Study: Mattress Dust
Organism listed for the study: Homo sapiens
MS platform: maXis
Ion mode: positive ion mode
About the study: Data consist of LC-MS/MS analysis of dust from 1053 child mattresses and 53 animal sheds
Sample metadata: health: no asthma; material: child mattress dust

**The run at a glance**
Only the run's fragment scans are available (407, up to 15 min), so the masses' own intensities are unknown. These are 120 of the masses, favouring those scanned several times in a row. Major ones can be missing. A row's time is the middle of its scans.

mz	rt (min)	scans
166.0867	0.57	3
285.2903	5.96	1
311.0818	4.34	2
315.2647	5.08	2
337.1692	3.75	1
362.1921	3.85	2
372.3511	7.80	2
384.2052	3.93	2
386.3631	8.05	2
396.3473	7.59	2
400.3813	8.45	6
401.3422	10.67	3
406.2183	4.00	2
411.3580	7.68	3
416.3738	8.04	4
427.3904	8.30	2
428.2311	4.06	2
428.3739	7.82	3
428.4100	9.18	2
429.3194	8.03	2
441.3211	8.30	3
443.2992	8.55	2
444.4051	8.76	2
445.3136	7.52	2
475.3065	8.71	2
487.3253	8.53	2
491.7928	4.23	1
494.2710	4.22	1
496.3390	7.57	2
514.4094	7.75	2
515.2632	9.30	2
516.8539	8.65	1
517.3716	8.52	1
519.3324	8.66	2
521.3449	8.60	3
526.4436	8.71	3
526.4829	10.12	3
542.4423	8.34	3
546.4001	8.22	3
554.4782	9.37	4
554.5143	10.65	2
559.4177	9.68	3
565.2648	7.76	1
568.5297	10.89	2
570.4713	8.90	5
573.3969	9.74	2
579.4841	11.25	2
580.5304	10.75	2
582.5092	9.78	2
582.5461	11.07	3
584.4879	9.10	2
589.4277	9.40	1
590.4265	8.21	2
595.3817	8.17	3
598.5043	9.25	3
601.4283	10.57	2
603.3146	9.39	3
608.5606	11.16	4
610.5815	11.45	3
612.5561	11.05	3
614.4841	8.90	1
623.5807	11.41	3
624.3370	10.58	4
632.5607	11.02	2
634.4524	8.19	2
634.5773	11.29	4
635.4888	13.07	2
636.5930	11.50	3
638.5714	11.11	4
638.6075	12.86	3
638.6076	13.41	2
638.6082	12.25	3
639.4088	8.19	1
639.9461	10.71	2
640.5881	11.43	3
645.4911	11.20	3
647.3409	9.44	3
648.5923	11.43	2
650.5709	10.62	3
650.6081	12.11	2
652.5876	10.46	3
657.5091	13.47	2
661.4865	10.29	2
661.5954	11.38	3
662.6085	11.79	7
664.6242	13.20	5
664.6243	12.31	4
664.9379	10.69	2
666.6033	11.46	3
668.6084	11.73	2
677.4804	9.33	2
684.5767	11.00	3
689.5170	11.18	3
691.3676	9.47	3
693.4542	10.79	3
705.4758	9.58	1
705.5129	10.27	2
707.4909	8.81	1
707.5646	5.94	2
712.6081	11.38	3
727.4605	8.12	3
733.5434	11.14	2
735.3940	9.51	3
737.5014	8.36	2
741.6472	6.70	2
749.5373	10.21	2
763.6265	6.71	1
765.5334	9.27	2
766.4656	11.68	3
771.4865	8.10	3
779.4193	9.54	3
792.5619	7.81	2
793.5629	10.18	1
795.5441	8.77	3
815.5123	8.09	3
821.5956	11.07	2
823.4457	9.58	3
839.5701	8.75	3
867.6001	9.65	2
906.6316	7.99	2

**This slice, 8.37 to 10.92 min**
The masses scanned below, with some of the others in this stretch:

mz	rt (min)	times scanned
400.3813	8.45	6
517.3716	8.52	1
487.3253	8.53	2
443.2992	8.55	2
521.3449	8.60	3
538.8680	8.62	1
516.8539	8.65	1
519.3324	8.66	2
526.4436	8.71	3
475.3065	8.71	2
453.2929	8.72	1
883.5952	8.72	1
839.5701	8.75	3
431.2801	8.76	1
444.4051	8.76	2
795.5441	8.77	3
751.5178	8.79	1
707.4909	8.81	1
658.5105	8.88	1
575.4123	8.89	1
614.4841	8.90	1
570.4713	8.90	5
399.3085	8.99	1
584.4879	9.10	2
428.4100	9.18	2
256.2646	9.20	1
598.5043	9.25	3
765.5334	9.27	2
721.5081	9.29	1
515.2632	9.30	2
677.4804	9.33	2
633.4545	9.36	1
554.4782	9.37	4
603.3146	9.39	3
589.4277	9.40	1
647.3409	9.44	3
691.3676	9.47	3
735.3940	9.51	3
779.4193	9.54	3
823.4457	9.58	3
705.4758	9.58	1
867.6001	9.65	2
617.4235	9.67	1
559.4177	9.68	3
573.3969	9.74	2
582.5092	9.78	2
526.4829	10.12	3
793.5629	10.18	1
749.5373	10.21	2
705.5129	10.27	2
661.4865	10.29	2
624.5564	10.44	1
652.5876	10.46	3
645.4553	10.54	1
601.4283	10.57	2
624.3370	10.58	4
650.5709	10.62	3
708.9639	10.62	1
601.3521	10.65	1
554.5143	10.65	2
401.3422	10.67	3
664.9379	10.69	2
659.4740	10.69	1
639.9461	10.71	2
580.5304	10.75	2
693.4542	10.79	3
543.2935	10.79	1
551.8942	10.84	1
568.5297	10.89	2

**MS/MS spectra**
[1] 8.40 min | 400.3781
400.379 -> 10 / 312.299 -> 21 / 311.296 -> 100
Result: [M]+ of C24H50NO3; a weak lead is 2-hydroxyethyl-dimethyl-(2-octadecanoyloxyethyl)azanium, CCCCCCCCCCCCCCCCCC(=O)OCC[N+](C)(C)CCO or something close to it. Confidence 0.59.
Fragment ions:
m/z 311.296 C20H39O2+ (loss of C4H11NO)
m/z 400.379 C24H50NO3+ (precursor)

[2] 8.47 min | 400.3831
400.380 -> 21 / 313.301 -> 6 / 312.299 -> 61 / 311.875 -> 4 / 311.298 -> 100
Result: Tentative composition C24H50NO3+. This scan alone may not settle the call. Much of the strong signal is not assigned to this ion.

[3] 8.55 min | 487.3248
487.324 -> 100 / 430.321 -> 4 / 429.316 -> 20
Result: [M+Na]+ of C24H48O8; probably 3,6,9,12,15,18-Hexaoxatriacontanoic acid, CCCCCCCCCCCCOCCOCCOCCOCCOCCOCC(=O)O or a near isomer. Confidence 0.75. Class: Carboxylic acids and derivatives.

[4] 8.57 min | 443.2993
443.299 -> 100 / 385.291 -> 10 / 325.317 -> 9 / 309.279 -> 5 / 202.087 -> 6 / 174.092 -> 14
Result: Tentative composition C22H44NaO7+. This scan alone may not settle the call.

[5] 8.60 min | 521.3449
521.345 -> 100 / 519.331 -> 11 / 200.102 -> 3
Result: Tentative composition C28H50NaO7+. This scan alone may not settle the call.

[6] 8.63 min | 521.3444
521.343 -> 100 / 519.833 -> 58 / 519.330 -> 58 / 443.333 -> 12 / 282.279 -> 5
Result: Tentative composition C28H50NaO7+. This scan alone may not settle the call.

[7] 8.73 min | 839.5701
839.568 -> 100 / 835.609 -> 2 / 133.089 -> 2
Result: Tentative composition C41H84NaO15+. This scan alone may not settle the call.

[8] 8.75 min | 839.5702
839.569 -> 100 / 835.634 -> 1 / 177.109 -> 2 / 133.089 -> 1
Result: Tentative composition C41H84NaO15+. This scan alone may not settle the call.

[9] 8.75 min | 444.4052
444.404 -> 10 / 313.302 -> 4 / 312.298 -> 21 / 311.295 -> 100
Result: Tentative composition C26H54NO4+. Confidence 0.68.
Fragment ions:
m/z 311.295 C20H39O2+
m/z 444.404 C26H54NO4+ (precursor)
Structure candidates for C26H54NO4 [M]+, most likely first:
0.11 CCCCCCCCCCCCCCCCCC(=O)OCC[N+](C)(C)CCOCCO (in silico)
0.89 none of these

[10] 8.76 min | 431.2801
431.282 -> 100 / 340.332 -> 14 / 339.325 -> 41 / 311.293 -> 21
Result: Ion formula C26H39O5+; adduct and structure open. This scan alone may not settle the call.

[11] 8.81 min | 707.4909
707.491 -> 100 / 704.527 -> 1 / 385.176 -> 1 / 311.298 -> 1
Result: Ion formula C35H72NaO12+; adduct and structure open. This ion alone may not settle the call.

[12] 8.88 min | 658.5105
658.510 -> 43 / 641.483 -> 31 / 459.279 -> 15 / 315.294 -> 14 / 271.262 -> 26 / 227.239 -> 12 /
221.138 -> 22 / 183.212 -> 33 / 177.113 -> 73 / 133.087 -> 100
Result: [M+NH4]+ of C33H68O11; a weak lead is C13-Alcohol-10-ethoxylate, CCCCCCCCCCCCCOCCOCCOCCOCCOCCOCCOCCOCCOCCOCCO or something close to it. Confidence 0.52. Class: Organooxygen compounds.
Fragment ions:
m/z 133.087 C6H13O3+
m/z 177.113 C8H17O4+
m/z 183.212 C13H27+
m/z 221.138 C10H21O5+
m/z 227.239 C15H31O+
m/z 271.262 C17H35O2+
m/z 459.279 C20H43O11+
m/z 641.483 C33H69O11+ (loss of NH3)
m/z 658.510 C33H72NO11+ (precursor)
Structure candidates for C33H68O11 [M+NH4]+, most likely first:
0.41 C13-Alcohol-10-ethoxylate, CCCCCCCCCCCCCOCCOCCOCCOCCOCCOCCOCCOCCOCCOCCO
0.04 CC(C)CCCCCCCCCCOCCOCCOCCOCCOCCOCCOCCOCCOCCOCCO
0.55 none of these

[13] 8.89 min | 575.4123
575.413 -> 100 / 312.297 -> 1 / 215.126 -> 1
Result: Ion formula C29H60NaO9+; adduct and structure open. This ion alone may not settle the call.

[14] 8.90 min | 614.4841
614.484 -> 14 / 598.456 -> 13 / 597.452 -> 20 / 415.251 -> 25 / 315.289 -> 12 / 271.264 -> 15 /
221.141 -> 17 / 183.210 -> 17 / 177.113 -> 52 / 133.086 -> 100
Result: [M+NH4]+ of C31H64O10; a weak lead is CCCCCCCCCCCCCOCCOCCOCCOCCOCCOCCOCCOCCOCCO or something close to it. Confidence 0.51. Class: Organooxygen compounds.
Fragment ions:
m/z 133.086 C6H13O3+
m/z 177.113 C8H17O4+
m/z 183.210 C13H27+
m/z 271.264 C17H35O2+
m/z 315.289 C19H39O3+
m/z 415.251 C18H39O10+
m/z 597.452 C31H65O10+ (loss of NH3)
m/z 598.456 C30H64NO10+ (loss of CH4)
m/z 614.484 C31H68NO10+ (precursor)
Structure candidates for C31H64O10 [M+NH4]+, most likely first:
0.37 CCCCCCCCCCCCCOCCOCCOCCOCCOCCOCCOCCOCCOCCO
0.06 CC(C)CCCCCCCCCCOCCOCCOCCOCCOCCOCCOCCOCCOCCO
0.04 CCCCCCCCCCC(C)COCCOCCOCCOCCOCCOCCOCCOCCOCCO
0.53 none of these

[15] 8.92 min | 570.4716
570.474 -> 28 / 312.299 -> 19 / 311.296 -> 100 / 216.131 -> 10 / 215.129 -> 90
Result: Formula candidates: C33H64NO6+ 0.61. If C33H64NO6+: assigned ions: 311.296 C20H39O2+, 215.129 C11H19O4+. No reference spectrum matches.

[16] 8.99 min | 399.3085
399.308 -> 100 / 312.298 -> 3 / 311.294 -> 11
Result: [M+Na]+ of C21H44O5; a weak lead is 2-[2-[2-(2-tridecan-7-yloxyethoxy)ethoxy]ethoxy]ethanol, CCCCCCC(CCCCCC)OCCOCCOCCOCCO or something close to it. Confidence 0.52. Class: Organooxygen compounds. This ion alone may not settle the call.
Fragment ions:
m/z 311.294 C20H39O2+
m/z 399.308 C21H44NaO5+ (precursor)

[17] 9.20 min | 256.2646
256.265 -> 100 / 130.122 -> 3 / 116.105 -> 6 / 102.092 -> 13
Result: C16H34NO+; most likely C16H33NO as [M+H]+. No structure assigned. Confidence 0.89.
Fragment ions:
m/z 102.092 C5H12NO+
m/z 116.105 C6H14NO+
m/z 130.122 C7H16NO+
m/z 256.265 C16H34NO+ (precursor)
Structure candidates for C16H33NO [M+H]+, most likely first:
0.35 N-(9-methyldecyl)pentanamide, CCCCC(=O)NCCCCCCCCC(C)C
0.17 N-undecylpentanamide, CCCCCCCCCCCNC(=O)CCCC
0.12 N,N-dimethyltetradecanamide, CCCCCCCCCCCCCC(=O)N(C)C
0.06 N-tetradecylacetamide, CCCCCCCCCCCCCCNC(C)=O
0.04 N-methylpentadecanamide, CCCCCCCCCCCCCCC(=O)NC
0.26 none of these

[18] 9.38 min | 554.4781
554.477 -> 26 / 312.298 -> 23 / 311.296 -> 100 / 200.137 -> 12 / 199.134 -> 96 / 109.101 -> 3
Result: Formula candidates: C33H64NO5+ 0.63. If C33H64NO5+: fragment formulas: 311.296 C20H39O2+, 199.134 C11H19O3+. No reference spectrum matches.

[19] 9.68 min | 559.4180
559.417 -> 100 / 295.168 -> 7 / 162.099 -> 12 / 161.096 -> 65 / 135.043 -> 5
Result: C29H60NaO8+; most likely C29H60O8 as [M+Na]+. No structure assigned. This scan alone may not settle the call. Confidence 0.71.
Fragment ions:
m/z 161.096 C11H13O+
m/z 559.417 C29H60NaO8+ (precursor)
Structure candidates for C29H60O8 [M+Na]+, most likely first:
0.25 CCCCCCCCCCCCCOCCOCCOCCOCCOCCOCCOCCOCC
0.13 CCCCCCCCCCCCCCCOCCOCCOCCOCCOCCOCCOCCO
0.05 CCCCCCCCCCCCOCC(C)OCC(C)OCC(C)OCCOCCOCCOCCO
0.03 CC(C)CCCC(C)CCCC(C)CCOCCOCCOCCOCCOCCOCCOCCO
0.54 none of these

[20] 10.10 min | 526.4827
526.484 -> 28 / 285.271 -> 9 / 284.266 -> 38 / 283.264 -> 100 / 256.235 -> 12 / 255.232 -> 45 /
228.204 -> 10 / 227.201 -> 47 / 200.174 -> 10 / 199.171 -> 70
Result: Tentative composition C32H64NO4+. Confidence 0.79.
Fragment ions:
m/z 199.171 C12H23O2+
m/z 227.201 C14H27O2+
m/z 255.232 C16H31O2+
m/z 283.264 C18H35O2+
m/z 526.484 C32H64NO4+ (precursor)

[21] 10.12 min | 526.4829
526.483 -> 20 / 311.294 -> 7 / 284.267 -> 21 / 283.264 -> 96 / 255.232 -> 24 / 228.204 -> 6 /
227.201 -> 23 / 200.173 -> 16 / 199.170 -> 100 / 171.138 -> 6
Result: Tentative composition C32H64NO4+. Confidence 0.79.
Fragment ions:
m/z 171.138 C10H19O2+
m/z 199.170 C12H23O2+
m/z 227.201 C14H27O2+
m/z 255.232 C16H31O2+
m/z 283.264 C18H35O2+
m/z 311.294 C20H39O2+
m/z 526.483 C32H64NO4+ (precursor)

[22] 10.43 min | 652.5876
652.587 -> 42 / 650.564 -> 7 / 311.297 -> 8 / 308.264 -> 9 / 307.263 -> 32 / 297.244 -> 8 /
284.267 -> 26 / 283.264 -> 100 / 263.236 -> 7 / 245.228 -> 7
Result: C40H78NO5+; most likely C40H74O5 as [M+NH4]+. No structure assigned. Confidence 0.74.
Fragment ions:
m/z 245.228 C18H29+
m/z 263.236 C18H31O+
m/z 283.264 C18H35O2+
m/z 297.244 C18H33O3+
m/z 307.263 C20H35O2+
m/z 311.297 C20H39O2+
m/z 652.587 C40H78NO5+ (precursor)
Structure candidates for C40H74O5 [M+NH4]+, most likely first:
0.16 CCCCCC=CCC=CCCCCCCCC(=O)OCCOCCOC(=O)CCCCCCCCCCCCCCCCC (in silico)
0.84 none of these

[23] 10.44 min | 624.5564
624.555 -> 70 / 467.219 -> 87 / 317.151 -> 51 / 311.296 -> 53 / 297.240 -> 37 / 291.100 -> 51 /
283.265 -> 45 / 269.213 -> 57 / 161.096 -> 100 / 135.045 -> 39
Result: Tentative composition C38H74NO5+.
Fragment ions:
m/z 135.045 C8H7O2+
m/z 161.096 C11H13O+
m/z 269.213 C16H29O3+
m/z 283.265 C18H35O2+
m/z 297.240 C18H33O3+
m/z 311.296 C20H39O2+
m/z 624.555 C38H74NO5+ (precursor)

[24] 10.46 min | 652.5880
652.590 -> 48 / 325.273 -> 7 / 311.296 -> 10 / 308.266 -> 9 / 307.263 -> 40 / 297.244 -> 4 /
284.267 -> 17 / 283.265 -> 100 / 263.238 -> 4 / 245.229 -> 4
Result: C40H78NO5+; most likely C40H74O5 as [M+NH4]+. No structure assigned. Confidence 0.74.
Fragment ions:
m/z 263.238 C18H31O+
m/z 283.265 C18H35O2+
m/z 307.263 C20H35O2+
m/z 311.296 C20H39O2+
m/z 325.273 C20H37O3+
m/z 652.590 C40H78NO5+ (precursor)
Structure candidates for C40H74O5 [M+NH4]+, most likely first:
0.16 CCCCCC=CCC=CCCCCCCCC(=O)OCCOCCOC(=O)CCCCCCCCCCCCCCCCC (in silico)
0.84 none of these

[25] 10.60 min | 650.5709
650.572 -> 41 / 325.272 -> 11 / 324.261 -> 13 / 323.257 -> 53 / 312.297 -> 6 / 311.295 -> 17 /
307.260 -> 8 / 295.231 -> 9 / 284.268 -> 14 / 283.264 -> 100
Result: Tentative composition C40H76NO5+.
Fragment ions:
m/z 283.264 C18H35O2+
m/z 307.260 C20H35O2+
m/z 311.295 C20H39O2+
m/z 323.257 C20H35O3+
m/z 325.272 C20H37O3+
m/z 650.572 C40H76NO5+ (precursor)

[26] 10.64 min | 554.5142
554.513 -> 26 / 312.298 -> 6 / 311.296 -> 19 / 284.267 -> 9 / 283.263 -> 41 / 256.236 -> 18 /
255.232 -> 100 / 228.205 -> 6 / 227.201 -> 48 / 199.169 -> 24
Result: [M+NH4]+ of C34H64O4; a weak lead is FAHFA 34:1, CCCCCCC=CCCCCCCCC(=O)OC(CCCCCCCCC)CCCCCCCC(=O)O or something close to it. Confidence 0.58.
Fragment ions:
m/z 199.169 C12H23O2+
m/z 227.201 C14H27O2+
m/z 255.232 C16H31O2+
m/z 283.263 C18H35O2+
m/z 311.296 C20H39O2+
m/z 554.513 C34H68NO4+ (precursor)

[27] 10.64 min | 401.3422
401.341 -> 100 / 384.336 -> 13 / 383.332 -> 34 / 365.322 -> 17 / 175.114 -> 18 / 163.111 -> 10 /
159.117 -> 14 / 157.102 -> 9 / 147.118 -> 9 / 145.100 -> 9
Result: [M+H]+ of C27H44O2; probably 7-Oxocholesterol, CC(C)CCCC(C)C1CCC2C3C(=O)C=C4CC(O)CCC4(C)C3CCC12C or a near isomer. Confidence 0.82. Class: Steroids and steroid derivatives.
Fragment ions:
m/z 145.100 C11H13+
m/z 147.118 C11H15+
m/z 157.102 C12H13+
m/z 159.117 C12H15+
m/z 163.111 C11H15O+
m/z 365.322 C27H41+ (loss of 2 H2O)
m/z 383.332 C27H43O+ (loss of H2O)
m/z 401.341 C27H45O2+ (precursor)
Structure candidates for C27H44O2 [M+H]+, most likely first:
0.45 7-Oxocholesterol, CC(C)CCCC(C)C1CCC2C3C(=O)C=C4CC(O)CCC4(C)C3CCC12C
0.10 Cholesta-5,7-diene-1,3-diol, CC(C)CCCC(C)C1CCC2C3=CC=C4CC(O)CC(O)C4(C)C3CCC21C
0.08 CC(C)CCCC(C)C1CCC2C3C(=O)C4OC45CCCCC5(C)C3CCC12C
0.06 alfacalcidol, C=C1C(=CC=C2CCCC3(C)C2CCC3C(C)CCCC(C)C)CC(O)CC1O
0.06 CC(C)CCCC(C)C1CCC2C3CCC45OC4C(=O)CCC5(C)C3CCC12C
0.25 none of these

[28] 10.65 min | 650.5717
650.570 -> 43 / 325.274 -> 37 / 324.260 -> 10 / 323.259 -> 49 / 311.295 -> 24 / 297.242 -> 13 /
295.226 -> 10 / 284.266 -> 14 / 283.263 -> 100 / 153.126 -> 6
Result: Tentative composition C40H76NO5+.
Fragment ions:
m/z 153.126 C10H17O+
m/z 283.263 C18H35O2+
m/z 295.226 C18H31O3+
m/z 297.242 C18H33O3+
m/z 311.295 C20H39O2+
m/z 323.259 C20H35O3+
m/z 325.274 C20H37O3+
m/z 650.570 C40H76NO5+ (precursor)

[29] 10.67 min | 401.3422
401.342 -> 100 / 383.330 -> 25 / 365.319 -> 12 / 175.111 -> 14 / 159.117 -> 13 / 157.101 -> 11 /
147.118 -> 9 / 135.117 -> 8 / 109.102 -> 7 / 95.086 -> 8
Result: C27H45O2+; most likely C27H44O2 as [M+H]+. No structure assigned. Confidence 0.99.
Fragment ions:
m/z 95.086 C7H11+
m/z 109.102 C8H13+
m/z 135.117 C10H15+
m/z 147.118 C11H15+
m/z 157.101 C12H13+
m/z 159.117 C12H15+
m/z 175.111 C12H15O+
m/z 365.319 C27H41+ (loss of 2 H2O)
m/z 383.330 C27H43O+ (loss of H2O)
m/z 401.342 C27H45O2+ (precursor)
Structure candidates for C27H44O2 [M+H]+, most likely first:
0.38 7-Oxocholesterol, CC(C)CCCC(C)C1CCC2C3C(=O)C=C4CC(O)CCC4(C)C3CCC12C
0.09 CC(C)CCCC(C)C1CCC2C3C(=O)C=C4CCCC(O)C4(C)C3CCC12C
0.06 CC(C)CCCC(C)C1CCC2C3C(C=O)=C4CC(O)CCC4(C)C3CCC12C
0.03 CC(C)CCCC(C)C1CCC2C3CC=C4CC(O)CC(=O)C4(C)C3CCC12C
0.03 CC(C)CCCC(C)C1CCC2C3CC(=O)C4=CC(O)CCC4(C)C3CCC12C (in silico)
0.41 none of these

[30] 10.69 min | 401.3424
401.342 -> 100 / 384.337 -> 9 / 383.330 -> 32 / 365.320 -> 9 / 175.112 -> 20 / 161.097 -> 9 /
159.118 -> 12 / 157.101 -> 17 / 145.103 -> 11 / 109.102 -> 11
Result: C27H45O2+; most likely C27H44O2 as [M+H]+. No structure assigned. Confidence 0.85. Class: Steroids and steroid derivatives. This scan alone may not settle the call.
Fragment ions:
m/z 109.102 C8H13+
m/z 145.103 C11H13+
m/z 157.101 C12H13+
m/z 159.118 C12H15+
m/z 161.097 C11H13O+
m/z 175.112 C12H15O+
m/z 365.320 C27H41+ (loss of 2 H2O)
m/z 383.330 C27H43O+ (loss of H2O)
m/z 401.342 C27H45O2+ (precursor)
Structure candidates for C27H44O2 [M+H]+, most likely first:
0.38 7-Oxocholesterol, CC(C)CCCC(C)C1CCC2C3C(=O)C=C4CC(O)CCC4(C)C3CCC12C
0.10 Cholesta-5,7-diene-1,3-diol, CC(C)CCCC(C)C1CCC2C3=CC=C4CC(O)CC(O)C4(C)C3CCC21C
0.05 CC(C)CCCC(C)C1CCC2C3C(C=O)=C4CC(O)CCC4(C)C3CCC12C
0.04 alfacalcidol, C=C1C(=CC=C2CCCC3(C)C2CCC3C(C)CCCC(C)C)CC(O)CC1O
0.43 none of these

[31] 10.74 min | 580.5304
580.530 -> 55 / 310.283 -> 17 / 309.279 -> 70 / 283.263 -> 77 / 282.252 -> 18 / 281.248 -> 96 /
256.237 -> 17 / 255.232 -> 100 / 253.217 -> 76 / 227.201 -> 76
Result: Formula candidates: C36H70NO4+ 0.74. If C36H70NO4+: fragment formulas: 309.279 C20H37O2+, 283.263 C18H35O2+, 281.248 C18H33O2+, 255.232 C16H31O2+, 253.217 C16H29O2+, 227.201 C14H27O2+. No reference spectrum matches.

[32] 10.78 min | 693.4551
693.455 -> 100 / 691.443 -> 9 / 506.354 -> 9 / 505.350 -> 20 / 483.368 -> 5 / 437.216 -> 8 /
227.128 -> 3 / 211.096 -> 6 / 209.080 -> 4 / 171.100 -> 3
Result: Tentative composition C37H66NaO10+.
Fragment ions:
m/z 437.216 C21H34NaO8+
m/z 693.455 C37H66NaO10+ (precursor)

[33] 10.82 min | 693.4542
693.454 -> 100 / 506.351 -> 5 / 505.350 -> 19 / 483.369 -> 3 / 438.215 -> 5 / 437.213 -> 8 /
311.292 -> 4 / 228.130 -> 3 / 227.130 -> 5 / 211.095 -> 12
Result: Tentative composition C37H66NaO10+.
Fragment ions:
m/z 227.130 C12H19O4+
m/z 311.292 C20H39O2+
m/z 437.213 C21H34NaO8+
m/z 693.454 C37H66NaO10+ (precursor)

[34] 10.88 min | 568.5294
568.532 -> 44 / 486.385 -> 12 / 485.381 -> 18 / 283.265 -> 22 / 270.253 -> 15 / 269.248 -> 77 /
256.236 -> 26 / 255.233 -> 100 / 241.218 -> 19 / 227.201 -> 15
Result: Tentative composition C35H70NO4+. Confidence 0.65.
Fragment ions:
m/z 227.201 C14H27O2+
m/z 241.218 C15H29O2+
m/z 255.233 C16H31O2+
m/z 269.248 C17H33O2+
m/z 283.265 C18H35O2+
m/z 568.532 C35H70NO4+ (precursor)

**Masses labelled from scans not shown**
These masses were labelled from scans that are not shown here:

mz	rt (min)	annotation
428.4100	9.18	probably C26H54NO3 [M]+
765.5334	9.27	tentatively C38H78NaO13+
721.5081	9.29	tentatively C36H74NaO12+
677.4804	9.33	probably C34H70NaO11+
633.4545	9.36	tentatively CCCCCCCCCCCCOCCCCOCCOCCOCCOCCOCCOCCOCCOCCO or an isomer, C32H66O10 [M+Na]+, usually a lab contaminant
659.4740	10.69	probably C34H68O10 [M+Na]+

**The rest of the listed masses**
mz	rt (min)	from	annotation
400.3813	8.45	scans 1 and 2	tentatively 2-hydroxyethyl-dimethyl-(2-octadecanoyloxyethyl)azanium or an isomer, C24H50NO3 [M]+, usually a lab contaminant
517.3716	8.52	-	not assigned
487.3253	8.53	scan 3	likely 3,6,9,12,15,18-Hexaoxatriacontanoic acid or an isomer, C24H48O8 [M+Na]+, usually a lab contaminant
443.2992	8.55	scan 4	tentatively C22H44NaO7+
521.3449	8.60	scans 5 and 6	tentatively C28H50NaO7+
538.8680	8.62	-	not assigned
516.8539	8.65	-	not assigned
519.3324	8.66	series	probably an ethoxylated polymer, in a series with steps of C2H4O
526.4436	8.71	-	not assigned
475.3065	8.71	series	probably an ethoxylated polymer, in a series with steps of C2H4O
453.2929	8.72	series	probably an ethoxylated polymer, in a series with steps of C2H4O
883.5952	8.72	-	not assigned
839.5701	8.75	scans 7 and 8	tentatively C41H84NaO15+
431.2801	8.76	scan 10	probably C26H39O5+, in a PEG-type series, so probably a contaminant
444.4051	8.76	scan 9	tentatively C26H54NO4+
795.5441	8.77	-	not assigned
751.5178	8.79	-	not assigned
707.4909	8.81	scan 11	probably C35H72NaO12+
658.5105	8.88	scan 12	tentatively C13-Alcohol-10-ethoxylate or an isomer, C33H68O11 [M+NH4]+, usually a lab contaminant
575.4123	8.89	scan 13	probably C29H60NaO9+
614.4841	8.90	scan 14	tentatively CCCCCCCCCCCCCOCCOCCOCCOCCOCCOCCOCCOCCOCCO or an isomer, C31H64O10 [M+NH4]+, usually a lab contaminant
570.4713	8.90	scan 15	not assigned
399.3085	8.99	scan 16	tentatively 2-[2-[2-(2-tridecan-7-yloxyethoxy)ethoxy]ethoxy]ethanol or an isomer, C21H44O5 [M+Na]+, usually a lab contaminant
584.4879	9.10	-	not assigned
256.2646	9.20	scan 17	probably C16H33NO [M+H]+
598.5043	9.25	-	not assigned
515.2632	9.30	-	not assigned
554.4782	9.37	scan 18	not assigned
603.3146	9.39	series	probably an ethoxylated polymer, in a series with steps of C2H4O
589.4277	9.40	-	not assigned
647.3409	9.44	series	probably an ethoxylated polymer, in a series with steps of C2H4O
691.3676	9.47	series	probably an ethoxylated polymer, in a series with steps of C2H4O
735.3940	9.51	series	probably an ethoxylated polymer, in a series with steps of C2H4O
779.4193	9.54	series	probably an ethoxylated polymer, in a series with steps of C2H4O
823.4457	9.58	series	probably an ethoxylated polymer, in a series with steps of C2H4O
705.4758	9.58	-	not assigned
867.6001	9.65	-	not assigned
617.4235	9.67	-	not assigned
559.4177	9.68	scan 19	probably C29H60O8 [M+Na]+
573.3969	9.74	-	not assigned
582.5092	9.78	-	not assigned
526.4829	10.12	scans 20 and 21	tentatively C32H64NO4+
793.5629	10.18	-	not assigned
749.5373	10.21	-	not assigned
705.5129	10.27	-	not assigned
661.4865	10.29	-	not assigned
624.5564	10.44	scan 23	tentatively C38H74NO5+
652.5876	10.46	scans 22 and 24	probably C40H74O5 [M+NH4]+
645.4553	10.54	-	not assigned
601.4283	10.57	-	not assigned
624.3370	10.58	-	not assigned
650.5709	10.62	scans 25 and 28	tentatively C40H76NO5+
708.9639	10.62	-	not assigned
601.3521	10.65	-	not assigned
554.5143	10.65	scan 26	tentatively FAHFA 34:1 or an isomer, C34H64O4 [M+NH4]+
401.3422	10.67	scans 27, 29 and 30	likely 7-Oxocholesterol or an isomer, C27H44O2 [M+H]+
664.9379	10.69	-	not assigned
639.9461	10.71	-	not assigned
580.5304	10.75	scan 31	not assigned
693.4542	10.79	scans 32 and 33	tentatively C37H66NaO10+
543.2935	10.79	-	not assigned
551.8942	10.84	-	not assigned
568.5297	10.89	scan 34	tentatively C35H70NO4+